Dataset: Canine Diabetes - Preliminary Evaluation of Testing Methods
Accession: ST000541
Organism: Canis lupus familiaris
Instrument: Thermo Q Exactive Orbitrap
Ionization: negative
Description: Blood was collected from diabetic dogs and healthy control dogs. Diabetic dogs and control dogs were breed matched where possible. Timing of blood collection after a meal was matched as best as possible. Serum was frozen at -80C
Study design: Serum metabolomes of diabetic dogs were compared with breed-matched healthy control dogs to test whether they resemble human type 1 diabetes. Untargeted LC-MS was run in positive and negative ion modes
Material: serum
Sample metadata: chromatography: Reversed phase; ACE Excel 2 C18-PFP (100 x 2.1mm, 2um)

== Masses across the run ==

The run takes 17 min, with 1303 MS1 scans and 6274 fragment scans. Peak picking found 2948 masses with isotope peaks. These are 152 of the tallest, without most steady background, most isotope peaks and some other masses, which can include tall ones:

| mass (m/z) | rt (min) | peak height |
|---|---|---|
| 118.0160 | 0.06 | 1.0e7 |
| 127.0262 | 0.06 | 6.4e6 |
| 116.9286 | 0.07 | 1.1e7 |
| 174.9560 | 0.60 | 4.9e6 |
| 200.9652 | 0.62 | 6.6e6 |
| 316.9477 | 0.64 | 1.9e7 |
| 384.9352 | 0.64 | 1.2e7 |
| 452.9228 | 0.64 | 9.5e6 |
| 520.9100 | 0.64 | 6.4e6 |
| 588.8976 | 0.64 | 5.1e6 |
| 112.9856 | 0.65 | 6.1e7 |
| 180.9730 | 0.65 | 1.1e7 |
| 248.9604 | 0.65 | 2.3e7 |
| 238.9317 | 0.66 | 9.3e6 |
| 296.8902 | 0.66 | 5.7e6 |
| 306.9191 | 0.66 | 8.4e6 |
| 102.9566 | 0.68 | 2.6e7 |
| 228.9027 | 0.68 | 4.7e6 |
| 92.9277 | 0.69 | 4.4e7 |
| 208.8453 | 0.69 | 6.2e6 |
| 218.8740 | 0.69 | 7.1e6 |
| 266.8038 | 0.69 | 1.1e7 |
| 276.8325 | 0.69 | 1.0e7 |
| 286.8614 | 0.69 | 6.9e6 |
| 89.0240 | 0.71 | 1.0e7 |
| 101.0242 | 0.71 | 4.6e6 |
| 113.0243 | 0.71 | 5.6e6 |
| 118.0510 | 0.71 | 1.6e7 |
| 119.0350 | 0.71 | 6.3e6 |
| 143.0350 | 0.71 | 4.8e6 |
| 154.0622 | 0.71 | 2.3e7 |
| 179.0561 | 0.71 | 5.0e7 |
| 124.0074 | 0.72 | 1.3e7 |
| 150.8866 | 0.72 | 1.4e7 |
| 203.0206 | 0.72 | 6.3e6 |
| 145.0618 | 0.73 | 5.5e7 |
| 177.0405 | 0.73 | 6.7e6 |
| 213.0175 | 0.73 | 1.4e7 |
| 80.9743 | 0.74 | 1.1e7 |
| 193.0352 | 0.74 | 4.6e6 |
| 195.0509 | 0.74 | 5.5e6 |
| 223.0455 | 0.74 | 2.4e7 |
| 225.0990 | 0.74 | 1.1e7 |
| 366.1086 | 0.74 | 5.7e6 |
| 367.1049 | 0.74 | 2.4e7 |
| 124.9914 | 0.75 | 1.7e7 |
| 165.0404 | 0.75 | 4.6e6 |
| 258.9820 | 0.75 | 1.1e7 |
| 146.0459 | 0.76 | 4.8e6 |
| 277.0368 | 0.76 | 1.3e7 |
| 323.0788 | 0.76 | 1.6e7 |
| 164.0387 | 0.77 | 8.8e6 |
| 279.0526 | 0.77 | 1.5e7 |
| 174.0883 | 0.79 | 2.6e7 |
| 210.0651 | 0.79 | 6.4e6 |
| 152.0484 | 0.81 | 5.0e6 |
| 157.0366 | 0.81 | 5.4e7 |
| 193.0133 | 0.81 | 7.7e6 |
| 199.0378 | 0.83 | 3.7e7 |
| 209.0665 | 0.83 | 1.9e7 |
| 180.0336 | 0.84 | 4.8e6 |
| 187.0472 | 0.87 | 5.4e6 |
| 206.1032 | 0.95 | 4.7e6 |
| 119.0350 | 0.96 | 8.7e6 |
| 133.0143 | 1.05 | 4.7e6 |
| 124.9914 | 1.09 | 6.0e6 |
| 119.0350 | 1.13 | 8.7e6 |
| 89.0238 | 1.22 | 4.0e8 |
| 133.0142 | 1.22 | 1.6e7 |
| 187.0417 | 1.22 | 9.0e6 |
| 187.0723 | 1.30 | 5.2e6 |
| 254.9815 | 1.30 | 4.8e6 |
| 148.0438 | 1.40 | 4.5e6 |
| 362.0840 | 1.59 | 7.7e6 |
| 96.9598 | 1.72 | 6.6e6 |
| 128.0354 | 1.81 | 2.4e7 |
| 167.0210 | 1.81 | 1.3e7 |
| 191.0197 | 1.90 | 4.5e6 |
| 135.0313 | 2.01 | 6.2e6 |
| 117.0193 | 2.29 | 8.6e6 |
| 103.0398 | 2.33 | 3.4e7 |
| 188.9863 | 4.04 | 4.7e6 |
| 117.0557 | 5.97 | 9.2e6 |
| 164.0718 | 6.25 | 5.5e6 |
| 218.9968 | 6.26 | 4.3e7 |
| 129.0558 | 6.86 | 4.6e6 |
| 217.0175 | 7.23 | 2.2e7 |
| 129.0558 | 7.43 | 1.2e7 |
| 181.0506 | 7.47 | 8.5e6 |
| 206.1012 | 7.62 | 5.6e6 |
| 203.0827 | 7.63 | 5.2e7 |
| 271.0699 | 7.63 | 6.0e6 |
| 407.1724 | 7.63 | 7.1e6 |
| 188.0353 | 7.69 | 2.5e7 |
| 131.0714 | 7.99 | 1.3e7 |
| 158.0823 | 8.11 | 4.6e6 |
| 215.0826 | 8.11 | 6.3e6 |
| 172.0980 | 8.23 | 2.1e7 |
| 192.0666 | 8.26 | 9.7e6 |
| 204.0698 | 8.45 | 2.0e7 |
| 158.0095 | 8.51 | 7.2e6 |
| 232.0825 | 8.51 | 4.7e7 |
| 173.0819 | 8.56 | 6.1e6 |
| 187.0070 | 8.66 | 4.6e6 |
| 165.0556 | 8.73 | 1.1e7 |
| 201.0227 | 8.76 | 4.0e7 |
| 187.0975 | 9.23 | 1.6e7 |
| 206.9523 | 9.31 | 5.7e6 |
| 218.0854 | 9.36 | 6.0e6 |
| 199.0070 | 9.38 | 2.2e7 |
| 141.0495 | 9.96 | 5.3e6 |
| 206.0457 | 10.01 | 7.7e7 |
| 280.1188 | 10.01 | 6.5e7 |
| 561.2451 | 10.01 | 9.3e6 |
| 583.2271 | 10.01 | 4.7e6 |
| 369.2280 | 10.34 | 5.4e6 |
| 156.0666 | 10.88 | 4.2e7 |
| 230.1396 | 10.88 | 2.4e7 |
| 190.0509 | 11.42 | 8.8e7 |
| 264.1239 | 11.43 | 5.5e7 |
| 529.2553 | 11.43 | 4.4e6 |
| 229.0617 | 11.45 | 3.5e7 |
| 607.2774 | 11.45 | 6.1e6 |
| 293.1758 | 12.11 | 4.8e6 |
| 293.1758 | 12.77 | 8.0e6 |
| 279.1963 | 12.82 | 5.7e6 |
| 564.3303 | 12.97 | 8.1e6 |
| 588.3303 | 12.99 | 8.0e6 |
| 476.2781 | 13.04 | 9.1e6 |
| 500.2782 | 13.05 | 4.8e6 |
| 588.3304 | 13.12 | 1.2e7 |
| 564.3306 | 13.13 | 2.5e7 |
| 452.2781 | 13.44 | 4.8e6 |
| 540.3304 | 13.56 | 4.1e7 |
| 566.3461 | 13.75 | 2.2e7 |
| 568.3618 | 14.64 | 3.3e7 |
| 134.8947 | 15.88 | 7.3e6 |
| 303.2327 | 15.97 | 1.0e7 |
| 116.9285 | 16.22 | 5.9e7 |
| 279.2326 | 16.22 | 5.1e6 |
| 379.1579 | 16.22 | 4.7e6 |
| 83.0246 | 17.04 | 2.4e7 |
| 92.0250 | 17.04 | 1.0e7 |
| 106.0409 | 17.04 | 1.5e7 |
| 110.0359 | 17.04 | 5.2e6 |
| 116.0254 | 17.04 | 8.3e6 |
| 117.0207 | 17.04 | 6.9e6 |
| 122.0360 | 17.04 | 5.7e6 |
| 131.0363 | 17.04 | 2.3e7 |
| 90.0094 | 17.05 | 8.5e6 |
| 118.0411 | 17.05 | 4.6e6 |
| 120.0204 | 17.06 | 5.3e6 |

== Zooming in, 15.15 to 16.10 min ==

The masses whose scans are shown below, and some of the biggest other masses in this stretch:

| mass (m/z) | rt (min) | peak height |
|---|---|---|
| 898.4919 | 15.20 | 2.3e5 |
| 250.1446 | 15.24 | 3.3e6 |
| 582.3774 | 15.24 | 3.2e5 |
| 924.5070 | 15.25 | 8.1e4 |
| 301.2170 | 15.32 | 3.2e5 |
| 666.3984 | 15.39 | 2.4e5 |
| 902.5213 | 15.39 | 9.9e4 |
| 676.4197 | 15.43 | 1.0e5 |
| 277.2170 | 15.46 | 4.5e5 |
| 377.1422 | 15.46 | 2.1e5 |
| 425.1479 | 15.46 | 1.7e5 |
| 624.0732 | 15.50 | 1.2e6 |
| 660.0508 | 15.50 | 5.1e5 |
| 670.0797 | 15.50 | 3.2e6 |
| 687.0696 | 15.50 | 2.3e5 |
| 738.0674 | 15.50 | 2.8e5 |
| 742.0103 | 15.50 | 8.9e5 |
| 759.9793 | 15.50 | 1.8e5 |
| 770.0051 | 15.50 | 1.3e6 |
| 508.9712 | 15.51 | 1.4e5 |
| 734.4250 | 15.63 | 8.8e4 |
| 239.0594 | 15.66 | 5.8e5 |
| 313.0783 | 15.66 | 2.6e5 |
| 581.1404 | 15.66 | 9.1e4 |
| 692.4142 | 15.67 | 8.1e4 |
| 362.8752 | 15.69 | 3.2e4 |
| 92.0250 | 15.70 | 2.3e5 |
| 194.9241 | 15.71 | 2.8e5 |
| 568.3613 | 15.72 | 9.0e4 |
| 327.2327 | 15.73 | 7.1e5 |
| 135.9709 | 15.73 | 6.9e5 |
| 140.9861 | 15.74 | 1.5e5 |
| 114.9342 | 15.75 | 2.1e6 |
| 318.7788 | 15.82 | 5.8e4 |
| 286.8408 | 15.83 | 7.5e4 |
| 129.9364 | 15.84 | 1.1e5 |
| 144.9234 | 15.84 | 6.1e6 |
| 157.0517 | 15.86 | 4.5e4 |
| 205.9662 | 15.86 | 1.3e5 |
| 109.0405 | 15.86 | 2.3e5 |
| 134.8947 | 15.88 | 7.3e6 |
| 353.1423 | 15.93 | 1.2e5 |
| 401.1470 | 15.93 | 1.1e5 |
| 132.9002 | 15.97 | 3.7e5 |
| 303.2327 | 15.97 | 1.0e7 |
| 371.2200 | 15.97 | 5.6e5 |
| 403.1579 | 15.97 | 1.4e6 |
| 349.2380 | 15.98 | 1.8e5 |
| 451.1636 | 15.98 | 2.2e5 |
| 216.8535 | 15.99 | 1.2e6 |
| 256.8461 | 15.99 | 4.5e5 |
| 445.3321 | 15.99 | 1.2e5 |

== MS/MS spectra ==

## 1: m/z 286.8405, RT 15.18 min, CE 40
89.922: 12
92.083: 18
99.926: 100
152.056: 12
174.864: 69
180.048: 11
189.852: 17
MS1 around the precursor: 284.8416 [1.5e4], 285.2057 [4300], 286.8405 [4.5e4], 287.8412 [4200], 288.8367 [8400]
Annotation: Reads as inorganic or metal-containing ion. Estimated probability 0.80.

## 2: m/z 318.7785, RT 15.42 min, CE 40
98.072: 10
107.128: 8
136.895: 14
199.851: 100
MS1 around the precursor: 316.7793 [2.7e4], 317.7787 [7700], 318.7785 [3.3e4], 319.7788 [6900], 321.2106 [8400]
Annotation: Reads as inorganic or metal-containing ion. Estimated probability 0.65.

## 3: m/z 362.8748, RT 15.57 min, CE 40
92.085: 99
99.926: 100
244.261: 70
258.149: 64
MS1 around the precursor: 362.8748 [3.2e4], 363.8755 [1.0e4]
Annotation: Reads as inorganic or metal-containing ion. A better scan would help confirm this. Estimated probability 0.78.

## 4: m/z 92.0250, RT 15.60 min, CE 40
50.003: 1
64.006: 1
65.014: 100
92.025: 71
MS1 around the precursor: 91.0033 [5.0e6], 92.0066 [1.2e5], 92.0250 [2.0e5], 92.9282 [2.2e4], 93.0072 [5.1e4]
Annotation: C4H2N3-; most likely C4H3N3 as [M-H]-. No structure assigned. Estimated probability 0.97.
Peak assignments: 65.014 C3HN2- loss of HCN; 92.025 precursor

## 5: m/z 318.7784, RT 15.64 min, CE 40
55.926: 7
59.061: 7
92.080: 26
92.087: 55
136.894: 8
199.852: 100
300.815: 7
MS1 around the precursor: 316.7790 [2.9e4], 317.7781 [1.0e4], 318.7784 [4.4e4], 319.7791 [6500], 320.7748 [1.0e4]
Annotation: Reads as inorganic or metal-containing ion. A better scan would help confirm this. Estimated probability 0.78.

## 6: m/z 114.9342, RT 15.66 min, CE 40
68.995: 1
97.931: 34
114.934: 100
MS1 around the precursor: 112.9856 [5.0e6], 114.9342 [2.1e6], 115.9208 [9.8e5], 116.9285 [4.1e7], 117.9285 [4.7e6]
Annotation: Reads as inorganic or metal-containing ion. A better scan would help confirm this. Estimated probability 0.78.

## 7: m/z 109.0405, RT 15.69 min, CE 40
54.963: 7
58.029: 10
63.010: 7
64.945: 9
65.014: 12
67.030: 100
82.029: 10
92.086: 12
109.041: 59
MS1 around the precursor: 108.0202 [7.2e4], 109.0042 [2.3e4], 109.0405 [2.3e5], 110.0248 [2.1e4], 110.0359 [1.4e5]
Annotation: C5H5N2O-; most likely C5H6N2O as [M-H]-. No structure assigned. Estimated probability 0.98.
Peak assignments: 65.014 C3HN2- loss of C2H4O; 67.030 C3H3N2- loss of C2H2O; 82.029 C4H4NO- loss of HCN; 109.041 precursor
Structure candidates for C5H6N2O [M-H]-, most likely first: N-[(Z)-2-cyanoethenyl]acetamide, CC(=O)NC=CC#N, p=43%; N-(1-cyanoethenyl)acetamide, C=C(C#N)NC(C)=O, p=8%; other, p=49%

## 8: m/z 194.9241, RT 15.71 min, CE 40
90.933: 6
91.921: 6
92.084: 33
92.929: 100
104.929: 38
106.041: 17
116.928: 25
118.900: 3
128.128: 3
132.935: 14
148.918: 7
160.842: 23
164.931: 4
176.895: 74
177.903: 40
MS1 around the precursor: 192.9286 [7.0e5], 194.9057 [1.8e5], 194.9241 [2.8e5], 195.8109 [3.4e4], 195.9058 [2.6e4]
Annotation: Reads as inorganic or metal-containing ion. Estimated probability 0.80.

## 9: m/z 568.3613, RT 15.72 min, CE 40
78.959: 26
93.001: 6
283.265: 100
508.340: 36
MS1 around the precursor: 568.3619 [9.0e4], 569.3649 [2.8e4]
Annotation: [M+HCOO]- of LPC 18:0, C26H54NO7P. Estimated probability 0.91.
Peak assignments: 78.959 O3P-; 283.265 C18H35O2-; 508.340 C25H51NO7P- loss of C2H4O2

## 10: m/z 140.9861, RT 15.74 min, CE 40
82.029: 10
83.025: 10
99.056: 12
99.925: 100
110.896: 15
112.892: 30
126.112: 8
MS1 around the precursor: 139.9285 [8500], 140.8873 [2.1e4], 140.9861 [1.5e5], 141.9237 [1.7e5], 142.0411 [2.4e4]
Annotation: Reads as inorganic or metal-containing ion. Estimated probability 0.80.

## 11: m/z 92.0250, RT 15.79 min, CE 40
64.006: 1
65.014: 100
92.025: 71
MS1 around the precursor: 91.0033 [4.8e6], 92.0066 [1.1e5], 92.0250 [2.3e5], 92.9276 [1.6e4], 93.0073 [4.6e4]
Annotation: C4H2N3-; most likely C4H3N3 as [M-H]-. No structure assigned. Estimated probability 0.99. Likely class: Organonitrogen compounds.
Peak assignments: 65.014 C3HN2- loss of HCN; 92.025 precursor
Structure candidates for C4H3N3 [M-H]-, most likely first: 2-(aminomethylidene)propanedinitrile, N#CC(C#N)=CN, p=29%; 2-aminobut-2-enedinitrile, N#CC=C(N)C#N, p=5%; 1H-pyrazole-4-carbonitrile, N#Cc1cn[nH]c1, p=4%; other, p=62%

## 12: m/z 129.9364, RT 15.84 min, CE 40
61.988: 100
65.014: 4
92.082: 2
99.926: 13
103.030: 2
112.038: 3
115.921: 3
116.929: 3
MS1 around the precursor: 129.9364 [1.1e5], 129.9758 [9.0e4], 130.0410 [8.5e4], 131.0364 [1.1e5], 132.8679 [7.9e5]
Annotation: Reads as inorganic or metal-containing ion. Estimated probability 0.80. The spectrum may be mixed.

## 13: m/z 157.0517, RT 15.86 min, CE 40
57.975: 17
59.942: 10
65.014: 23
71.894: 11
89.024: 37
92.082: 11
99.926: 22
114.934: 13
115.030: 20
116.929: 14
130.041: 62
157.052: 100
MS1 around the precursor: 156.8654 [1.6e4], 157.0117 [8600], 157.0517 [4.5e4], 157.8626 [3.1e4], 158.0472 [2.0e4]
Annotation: C8H5N4-; most likely C8H6N4 as [M-H]-. No structure assigned.

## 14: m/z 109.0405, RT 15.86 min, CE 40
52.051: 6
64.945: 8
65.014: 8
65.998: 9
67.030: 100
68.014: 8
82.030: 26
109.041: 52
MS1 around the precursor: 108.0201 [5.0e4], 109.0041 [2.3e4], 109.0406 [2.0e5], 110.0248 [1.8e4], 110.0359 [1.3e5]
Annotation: C5H5N2O-; most likely C5H6N2O as [M-H]-. No structure assigned. Estimated probability 0.95.
Peak assignments: 65.014 C3HN2- loss of C2H4O; 65.998 C3NO- loss of C2H5N; 67.030 C3H3N2- loss of C2H2O; 68.014 C3H2NO- loss of C2H3N; 82.030 C4H4NO- loss of HCN; 109.041 precursor
Structure candidates for C5H6N2O [M-H]-, most likely first: N-[(Z)-2-cyanoethenyl]acetamide, CC(=O)NC=CC#N, p=32%; N-(1-cyanoethenyl)acetamide, C=C(C#N)NC(C)=O, p=12%; 1-Acetylimidazole, CC(=O)n1ccnc1, p=4%; other, p=52%

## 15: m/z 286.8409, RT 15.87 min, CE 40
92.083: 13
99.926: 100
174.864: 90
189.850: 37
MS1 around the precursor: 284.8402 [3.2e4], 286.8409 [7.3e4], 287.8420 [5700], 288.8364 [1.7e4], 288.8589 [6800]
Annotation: Reads as inorganic or metal-containing ion. Estimated probability 0.80.

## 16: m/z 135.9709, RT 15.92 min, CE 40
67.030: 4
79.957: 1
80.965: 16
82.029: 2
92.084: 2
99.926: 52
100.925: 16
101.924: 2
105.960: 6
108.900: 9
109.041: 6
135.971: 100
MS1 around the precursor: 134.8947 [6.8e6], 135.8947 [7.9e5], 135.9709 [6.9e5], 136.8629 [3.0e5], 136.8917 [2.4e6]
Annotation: C2H2NO4S-; most likely C2H3NO4S as [M-H]-. No structure assigned. The spectrum may be mixed.

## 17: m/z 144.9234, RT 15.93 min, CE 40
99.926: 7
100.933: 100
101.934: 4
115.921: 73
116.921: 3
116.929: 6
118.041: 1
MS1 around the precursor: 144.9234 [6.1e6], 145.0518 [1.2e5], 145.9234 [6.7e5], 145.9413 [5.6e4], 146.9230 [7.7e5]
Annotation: Reads as inorganic or metal-containing ion. Estimated probability 0.80.

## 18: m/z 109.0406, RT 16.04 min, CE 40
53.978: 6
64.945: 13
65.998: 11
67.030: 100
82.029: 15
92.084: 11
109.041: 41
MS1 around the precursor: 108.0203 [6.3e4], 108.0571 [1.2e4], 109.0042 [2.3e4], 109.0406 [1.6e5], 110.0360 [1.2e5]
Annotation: C5H5N2O-; most likely C5H6N2O as [M-H]-. No structure assigned. Estimated probability 0.97.
Peak assignments: 65.998 C3NO- loss of C2H5N; 67.030 C3H3N2- loss of C2H2O; 82.029 C4H4NO- loss of HCN; 109.041 precursor
Structure candidates for C5H6N2O [M-H]-, most likely first: N-[(Z)-2-cyanoethenyl]acetamide, CC(=O)NC=CC#N, p=43%; N-(1-cyanoethenyl)acetamide, C=C(C#N)NC(C)=O, p=8%; other, p=49%

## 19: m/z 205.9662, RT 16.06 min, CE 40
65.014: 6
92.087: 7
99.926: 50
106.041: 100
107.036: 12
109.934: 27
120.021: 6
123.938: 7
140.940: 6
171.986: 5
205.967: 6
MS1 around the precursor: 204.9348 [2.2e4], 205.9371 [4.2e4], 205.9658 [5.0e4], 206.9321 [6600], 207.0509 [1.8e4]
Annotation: Unknown.

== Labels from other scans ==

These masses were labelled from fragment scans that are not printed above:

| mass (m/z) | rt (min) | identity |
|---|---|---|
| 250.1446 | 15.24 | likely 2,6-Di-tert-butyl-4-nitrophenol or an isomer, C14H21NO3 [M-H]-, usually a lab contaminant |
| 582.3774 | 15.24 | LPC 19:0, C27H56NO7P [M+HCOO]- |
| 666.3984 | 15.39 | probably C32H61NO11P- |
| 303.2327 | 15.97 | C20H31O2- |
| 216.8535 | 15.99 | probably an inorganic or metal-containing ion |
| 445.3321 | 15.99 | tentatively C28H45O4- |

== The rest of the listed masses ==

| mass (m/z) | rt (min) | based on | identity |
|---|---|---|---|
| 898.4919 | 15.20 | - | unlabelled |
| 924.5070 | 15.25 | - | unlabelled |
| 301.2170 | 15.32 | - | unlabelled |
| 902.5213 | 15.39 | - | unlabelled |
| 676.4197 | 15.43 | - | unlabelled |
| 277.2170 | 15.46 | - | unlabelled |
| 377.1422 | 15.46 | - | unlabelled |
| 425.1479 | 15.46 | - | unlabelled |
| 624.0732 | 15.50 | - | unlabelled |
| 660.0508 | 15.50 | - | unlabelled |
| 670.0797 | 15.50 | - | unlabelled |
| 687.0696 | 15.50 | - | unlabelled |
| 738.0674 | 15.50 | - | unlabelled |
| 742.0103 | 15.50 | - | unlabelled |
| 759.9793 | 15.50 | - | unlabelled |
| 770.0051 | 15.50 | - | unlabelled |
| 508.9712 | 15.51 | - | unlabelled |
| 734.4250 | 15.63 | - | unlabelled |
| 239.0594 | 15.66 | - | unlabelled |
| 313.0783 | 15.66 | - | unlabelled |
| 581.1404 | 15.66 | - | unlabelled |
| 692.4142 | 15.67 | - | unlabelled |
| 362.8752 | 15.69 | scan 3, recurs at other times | probably an inorganic or metal-containing ion (perhaps background, or a peak's tail) |
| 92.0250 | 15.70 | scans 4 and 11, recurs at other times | probably C4H3N3 [M-H]- (perhaps background, or a peak's tail) |
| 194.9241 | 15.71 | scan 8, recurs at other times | probably an inorganic or metal-containing ion (perhaps background, or a peak's tail) |
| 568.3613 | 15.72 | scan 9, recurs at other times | LPC 18:0, C26H54NO7P [M+HCOO]- (perhaps background, or a peak's tail) |
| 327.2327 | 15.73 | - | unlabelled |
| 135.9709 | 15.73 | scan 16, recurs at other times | probably C2H3NO4S [M-H]- (the spectrum may be mixed) (perhaps background, or a peak's tail) |
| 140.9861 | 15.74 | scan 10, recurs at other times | probably an inorganic or metal-containing ion (perhaps background, or a peak's tail) |
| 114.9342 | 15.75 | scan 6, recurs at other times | probably an inorganic or metal-containing ion (perhaps background, or a peak's tail) |
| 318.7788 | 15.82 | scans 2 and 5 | probably an inorganic or metal-containing ion |
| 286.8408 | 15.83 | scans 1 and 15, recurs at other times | probably an inorganic or metal-containing ion (perhaps background, or a peak's tail) |
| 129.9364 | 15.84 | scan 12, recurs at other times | probably an inorganic or metal-containing ion (perhaps background, or a peak's tail) |
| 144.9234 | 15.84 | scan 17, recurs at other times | probably an inorganic or metal-containing ion (perhaps background, or a peak's tail) |
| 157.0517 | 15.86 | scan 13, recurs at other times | probably C8H6N4 [M-H]- (perhaps background, or a peak's tail) |
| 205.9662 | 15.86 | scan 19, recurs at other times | unlabelled (perhaps background, or a peak's tail) |
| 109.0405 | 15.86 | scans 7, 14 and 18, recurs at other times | probably C5H6N2O [M-H]- (perhaps background, or a peak's tail) |
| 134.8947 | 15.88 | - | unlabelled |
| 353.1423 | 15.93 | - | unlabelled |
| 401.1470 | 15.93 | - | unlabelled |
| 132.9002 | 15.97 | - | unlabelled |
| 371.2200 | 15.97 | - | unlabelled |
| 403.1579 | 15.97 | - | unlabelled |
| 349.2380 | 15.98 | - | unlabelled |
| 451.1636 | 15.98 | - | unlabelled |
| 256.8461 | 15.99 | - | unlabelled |